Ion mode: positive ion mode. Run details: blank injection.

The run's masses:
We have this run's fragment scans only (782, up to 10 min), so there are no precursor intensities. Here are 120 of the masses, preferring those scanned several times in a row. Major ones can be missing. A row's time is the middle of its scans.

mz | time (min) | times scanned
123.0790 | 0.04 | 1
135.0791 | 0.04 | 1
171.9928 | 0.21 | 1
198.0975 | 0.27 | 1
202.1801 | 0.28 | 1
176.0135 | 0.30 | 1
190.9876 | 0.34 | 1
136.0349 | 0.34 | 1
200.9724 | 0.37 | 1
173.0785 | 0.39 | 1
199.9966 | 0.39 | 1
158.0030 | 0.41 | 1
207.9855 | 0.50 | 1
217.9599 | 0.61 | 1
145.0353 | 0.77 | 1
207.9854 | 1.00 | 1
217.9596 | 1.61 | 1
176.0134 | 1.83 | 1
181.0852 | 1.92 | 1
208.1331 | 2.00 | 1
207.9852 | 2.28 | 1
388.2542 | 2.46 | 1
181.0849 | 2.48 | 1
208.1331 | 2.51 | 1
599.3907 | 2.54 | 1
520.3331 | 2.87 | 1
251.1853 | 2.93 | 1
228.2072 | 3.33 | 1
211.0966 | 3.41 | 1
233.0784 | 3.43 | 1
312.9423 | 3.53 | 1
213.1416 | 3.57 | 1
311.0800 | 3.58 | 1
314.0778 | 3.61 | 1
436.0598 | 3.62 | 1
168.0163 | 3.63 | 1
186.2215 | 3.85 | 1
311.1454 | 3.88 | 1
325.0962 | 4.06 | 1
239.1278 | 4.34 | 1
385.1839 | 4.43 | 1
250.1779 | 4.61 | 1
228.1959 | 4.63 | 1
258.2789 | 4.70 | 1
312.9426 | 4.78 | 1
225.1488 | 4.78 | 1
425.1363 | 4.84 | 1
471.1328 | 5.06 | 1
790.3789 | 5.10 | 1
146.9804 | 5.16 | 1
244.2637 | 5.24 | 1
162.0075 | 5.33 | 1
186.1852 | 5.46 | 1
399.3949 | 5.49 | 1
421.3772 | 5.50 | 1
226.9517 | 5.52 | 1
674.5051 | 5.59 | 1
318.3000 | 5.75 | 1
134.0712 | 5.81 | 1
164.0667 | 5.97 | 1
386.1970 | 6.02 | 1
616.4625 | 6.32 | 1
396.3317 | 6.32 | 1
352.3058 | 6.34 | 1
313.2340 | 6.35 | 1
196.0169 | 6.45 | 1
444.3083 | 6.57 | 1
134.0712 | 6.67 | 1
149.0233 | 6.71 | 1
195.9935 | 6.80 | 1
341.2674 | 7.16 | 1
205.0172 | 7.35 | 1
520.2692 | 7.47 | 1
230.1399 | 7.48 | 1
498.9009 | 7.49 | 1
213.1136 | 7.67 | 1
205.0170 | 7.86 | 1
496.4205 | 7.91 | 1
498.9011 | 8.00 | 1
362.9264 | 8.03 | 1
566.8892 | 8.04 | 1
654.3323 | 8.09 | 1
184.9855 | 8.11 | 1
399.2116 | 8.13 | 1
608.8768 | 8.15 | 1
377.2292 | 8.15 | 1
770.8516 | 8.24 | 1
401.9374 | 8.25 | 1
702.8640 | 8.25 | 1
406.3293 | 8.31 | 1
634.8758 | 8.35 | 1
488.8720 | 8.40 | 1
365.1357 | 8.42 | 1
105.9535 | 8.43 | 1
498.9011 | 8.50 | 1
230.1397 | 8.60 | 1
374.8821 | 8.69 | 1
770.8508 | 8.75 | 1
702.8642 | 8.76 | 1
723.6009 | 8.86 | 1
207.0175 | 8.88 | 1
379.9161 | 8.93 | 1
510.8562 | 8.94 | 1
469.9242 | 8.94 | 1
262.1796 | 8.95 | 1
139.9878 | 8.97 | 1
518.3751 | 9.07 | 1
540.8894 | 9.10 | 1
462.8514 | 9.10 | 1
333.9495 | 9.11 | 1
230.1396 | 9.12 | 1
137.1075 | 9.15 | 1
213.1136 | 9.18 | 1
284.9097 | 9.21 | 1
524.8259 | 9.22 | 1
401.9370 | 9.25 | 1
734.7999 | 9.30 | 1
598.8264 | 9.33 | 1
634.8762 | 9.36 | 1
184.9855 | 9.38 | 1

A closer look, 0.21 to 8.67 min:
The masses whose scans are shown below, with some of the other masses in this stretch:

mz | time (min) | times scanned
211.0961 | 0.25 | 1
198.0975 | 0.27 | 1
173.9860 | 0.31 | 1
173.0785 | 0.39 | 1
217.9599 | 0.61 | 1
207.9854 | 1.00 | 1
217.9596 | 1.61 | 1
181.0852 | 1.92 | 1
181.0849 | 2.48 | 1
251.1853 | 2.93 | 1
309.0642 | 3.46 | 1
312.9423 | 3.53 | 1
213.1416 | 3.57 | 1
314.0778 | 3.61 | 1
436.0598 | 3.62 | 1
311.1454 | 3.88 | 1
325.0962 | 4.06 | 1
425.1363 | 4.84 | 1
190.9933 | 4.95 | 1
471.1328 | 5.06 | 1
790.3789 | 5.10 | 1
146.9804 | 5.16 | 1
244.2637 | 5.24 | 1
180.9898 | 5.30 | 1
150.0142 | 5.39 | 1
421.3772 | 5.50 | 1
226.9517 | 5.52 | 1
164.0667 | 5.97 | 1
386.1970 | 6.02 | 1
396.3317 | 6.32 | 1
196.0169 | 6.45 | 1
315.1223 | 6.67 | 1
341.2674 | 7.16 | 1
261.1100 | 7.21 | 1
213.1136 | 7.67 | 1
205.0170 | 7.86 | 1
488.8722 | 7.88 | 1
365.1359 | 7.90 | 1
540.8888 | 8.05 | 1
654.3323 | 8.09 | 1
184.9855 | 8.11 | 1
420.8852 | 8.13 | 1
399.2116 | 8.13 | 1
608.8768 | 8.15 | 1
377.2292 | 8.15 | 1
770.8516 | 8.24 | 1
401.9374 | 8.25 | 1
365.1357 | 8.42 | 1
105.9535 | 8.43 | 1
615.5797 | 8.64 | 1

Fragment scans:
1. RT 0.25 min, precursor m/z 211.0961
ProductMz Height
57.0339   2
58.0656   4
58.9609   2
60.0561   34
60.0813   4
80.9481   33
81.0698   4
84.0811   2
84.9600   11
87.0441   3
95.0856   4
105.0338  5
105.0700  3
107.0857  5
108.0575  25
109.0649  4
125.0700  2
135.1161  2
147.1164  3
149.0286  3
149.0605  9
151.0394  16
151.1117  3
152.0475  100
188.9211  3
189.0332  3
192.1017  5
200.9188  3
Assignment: Best ion formula, uncertain: C11H15O4+.
Assigned peaks: 151.0394 C8H7O3+ loss of C3H8O; 149.0605 C9H9O2+ loss of C2H6O2; 107.0857 C8H11+; 105.0338 C7H5O+

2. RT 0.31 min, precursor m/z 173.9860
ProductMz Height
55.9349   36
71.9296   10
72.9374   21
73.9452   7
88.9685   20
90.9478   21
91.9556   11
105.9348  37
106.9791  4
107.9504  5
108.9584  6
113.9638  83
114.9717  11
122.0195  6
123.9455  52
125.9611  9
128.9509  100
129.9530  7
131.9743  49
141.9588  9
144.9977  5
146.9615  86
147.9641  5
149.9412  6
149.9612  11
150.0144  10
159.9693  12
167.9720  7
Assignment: Reads as inorganic or metal-containing ion.

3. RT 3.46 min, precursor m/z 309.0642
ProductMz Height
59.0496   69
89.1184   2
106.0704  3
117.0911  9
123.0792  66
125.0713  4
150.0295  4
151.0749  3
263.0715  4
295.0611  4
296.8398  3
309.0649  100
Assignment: Formula candidates: C12H13N4O4S+, score 0.36; C13H14N2O5P+, score 0.34. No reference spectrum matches.

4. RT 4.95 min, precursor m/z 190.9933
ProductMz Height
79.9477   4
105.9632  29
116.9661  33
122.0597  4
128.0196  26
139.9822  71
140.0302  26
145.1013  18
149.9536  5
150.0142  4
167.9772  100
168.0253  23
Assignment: Reads as inorganic or metal-containing ion.

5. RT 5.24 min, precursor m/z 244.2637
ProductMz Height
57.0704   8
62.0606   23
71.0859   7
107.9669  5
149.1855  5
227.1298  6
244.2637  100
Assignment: C15H34NO+; most likely C15H33NO as [M+H]+. No structure assigned. This scan alone may not settle the call.
Ranked candidates for C15H33NO [M+H]+: 2-(tridecan-2-ylamino)ethanol, CCCCCCCCCCCC(C)NCCO 0.14; other 0.86
Assigned peaks: 244.2637 C15H34NO+ precursor; 71.0859 C5H11+; 62.0606 C2H8NO+; 57.0704 C4H9+

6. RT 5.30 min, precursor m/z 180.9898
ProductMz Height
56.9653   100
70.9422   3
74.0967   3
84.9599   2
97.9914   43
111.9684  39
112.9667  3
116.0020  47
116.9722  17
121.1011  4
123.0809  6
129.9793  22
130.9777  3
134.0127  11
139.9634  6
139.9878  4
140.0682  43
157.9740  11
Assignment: Reads as inorganic or metal-containing ion.

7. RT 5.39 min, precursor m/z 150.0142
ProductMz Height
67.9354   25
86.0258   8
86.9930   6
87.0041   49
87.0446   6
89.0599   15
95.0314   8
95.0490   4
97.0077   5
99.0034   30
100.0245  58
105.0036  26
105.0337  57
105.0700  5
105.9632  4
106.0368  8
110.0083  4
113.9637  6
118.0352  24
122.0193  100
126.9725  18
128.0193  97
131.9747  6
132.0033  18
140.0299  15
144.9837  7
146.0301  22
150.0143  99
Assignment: Neutral losses: H2O to 132.0033, CO to 122.0193. Formula: undetermined. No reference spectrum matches.

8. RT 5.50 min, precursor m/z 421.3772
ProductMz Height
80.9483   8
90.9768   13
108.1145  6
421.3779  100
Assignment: Composition C24H50N2NaO2+; not identified further. This ion alone may not settle the call.

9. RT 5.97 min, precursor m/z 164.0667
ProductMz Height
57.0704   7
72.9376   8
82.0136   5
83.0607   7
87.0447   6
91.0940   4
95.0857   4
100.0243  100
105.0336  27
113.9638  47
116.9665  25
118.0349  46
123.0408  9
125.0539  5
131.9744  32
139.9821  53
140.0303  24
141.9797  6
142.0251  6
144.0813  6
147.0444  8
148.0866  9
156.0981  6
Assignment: Formula: undetermined. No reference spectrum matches.

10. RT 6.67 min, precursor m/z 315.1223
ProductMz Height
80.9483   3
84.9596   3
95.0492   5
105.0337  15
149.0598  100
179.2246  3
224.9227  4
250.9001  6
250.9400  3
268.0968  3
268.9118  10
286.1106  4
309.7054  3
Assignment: [M+H]+ of C18H18O5, probably Diethylene glycol dibenzoate, O=C(OCCOCCOC(=O)c1ccccc1)c1ccccc1. Likely class: Benzene and substituted derivatives.
Ranked candidates for C18H18O5 [M+H]+: Diethylene glycol dibenzoate, O=C(OCCOCCOC(=O)c1ccccc1)c1ccccc1 0.84; other 0.16
Assigned peaks: 149.0598 C9H9O2+; 105.0337 C7H5O+ benzoyl; 95.0492 C6H7O+

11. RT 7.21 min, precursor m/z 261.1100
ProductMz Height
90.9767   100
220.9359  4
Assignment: Reads as inorganic or metal-containing ion.

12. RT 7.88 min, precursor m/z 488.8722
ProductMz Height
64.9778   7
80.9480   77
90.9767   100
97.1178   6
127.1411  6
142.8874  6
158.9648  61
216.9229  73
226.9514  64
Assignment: Reads as inorganic or metal-containing ion.

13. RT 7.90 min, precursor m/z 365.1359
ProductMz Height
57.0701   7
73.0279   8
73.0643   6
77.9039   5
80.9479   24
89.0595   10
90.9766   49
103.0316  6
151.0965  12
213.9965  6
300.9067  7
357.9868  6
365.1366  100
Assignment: Formula: undetermined. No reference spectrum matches.

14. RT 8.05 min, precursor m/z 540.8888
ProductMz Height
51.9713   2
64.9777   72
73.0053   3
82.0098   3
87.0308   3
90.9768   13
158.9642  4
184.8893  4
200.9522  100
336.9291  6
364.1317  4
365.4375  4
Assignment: Reads as inorganic or metal-containing ion.

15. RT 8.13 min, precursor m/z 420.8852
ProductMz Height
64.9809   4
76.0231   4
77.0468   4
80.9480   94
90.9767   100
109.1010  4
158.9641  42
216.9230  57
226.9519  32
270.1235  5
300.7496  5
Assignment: Reads as inorganic or metal-containing ion.

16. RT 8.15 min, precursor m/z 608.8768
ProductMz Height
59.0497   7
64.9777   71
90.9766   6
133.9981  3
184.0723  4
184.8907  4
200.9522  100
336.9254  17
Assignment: Reads as inorganic or metal-containing ion.

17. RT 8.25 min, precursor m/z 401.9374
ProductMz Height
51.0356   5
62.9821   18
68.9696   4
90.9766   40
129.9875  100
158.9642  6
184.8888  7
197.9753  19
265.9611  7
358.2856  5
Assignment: Reads as inorganic or metal-containing ion.

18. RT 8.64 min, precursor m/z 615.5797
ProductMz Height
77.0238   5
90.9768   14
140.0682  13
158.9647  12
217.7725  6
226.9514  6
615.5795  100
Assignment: Reads as inorganic or metal-containing ion.

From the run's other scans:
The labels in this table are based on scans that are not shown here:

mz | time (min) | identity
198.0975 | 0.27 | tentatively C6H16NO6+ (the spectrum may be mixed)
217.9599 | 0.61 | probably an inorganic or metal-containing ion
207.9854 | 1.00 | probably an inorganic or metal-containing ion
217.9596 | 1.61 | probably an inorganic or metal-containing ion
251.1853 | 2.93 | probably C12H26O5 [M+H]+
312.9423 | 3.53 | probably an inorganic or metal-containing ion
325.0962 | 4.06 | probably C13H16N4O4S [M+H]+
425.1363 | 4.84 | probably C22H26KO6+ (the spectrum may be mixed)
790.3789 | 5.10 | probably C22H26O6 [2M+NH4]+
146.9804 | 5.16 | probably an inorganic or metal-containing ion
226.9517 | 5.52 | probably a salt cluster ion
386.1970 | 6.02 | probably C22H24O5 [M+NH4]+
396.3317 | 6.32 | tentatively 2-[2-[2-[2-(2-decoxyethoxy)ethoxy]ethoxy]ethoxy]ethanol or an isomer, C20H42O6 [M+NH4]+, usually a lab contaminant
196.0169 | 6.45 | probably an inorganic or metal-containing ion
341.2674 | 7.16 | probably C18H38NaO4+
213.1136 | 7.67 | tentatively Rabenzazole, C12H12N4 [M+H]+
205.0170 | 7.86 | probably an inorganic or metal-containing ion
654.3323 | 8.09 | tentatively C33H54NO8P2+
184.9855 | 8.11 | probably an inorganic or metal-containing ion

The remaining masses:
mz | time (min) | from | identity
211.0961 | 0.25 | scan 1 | tentatively C11H15O4+
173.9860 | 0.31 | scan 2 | probably an inorganic or metal-containing ion
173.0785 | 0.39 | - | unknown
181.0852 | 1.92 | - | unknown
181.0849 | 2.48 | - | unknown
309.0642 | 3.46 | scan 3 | unknown
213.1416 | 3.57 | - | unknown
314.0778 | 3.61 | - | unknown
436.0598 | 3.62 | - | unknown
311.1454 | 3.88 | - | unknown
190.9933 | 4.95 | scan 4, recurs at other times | probably an inorganic or metal-containing ion (perhaps background, or a peak's tail)
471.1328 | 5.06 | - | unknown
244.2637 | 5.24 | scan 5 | probably C15H33NO [M+H]+
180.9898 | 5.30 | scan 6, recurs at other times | probably an inorganic or metal-containing ion (perhaps background, or a peak's tail)
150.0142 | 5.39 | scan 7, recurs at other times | unknown (perhaps background, or a peak's tail)
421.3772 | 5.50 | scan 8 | probably C24H50N2NaO2+
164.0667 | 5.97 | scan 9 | unknown
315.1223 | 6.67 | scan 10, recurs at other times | likely Diethylene glycol dibenzoate, C18H18O5 [M+H]+, usually a lab contaminant (perhaps background, or a peak's tail)
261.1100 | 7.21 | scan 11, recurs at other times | probably an inorganic or metal-containing ion (perhaps background, or a peak's tail)
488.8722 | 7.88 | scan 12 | probably an inorganic or metal-containing ion
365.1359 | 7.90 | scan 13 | unknown
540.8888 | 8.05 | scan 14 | probably an inorganic or metal-containing ion
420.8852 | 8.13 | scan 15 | probably an inorganic or metal-containing ion
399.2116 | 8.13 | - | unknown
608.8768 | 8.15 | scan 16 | probably an inorganic or metal-containing ion
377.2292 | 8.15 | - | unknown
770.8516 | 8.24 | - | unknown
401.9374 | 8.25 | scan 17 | probably an inorganic or metal-containing ion
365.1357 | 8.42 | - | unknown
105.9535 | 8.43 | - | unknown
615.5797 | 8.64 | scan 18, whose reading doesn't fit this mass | unknown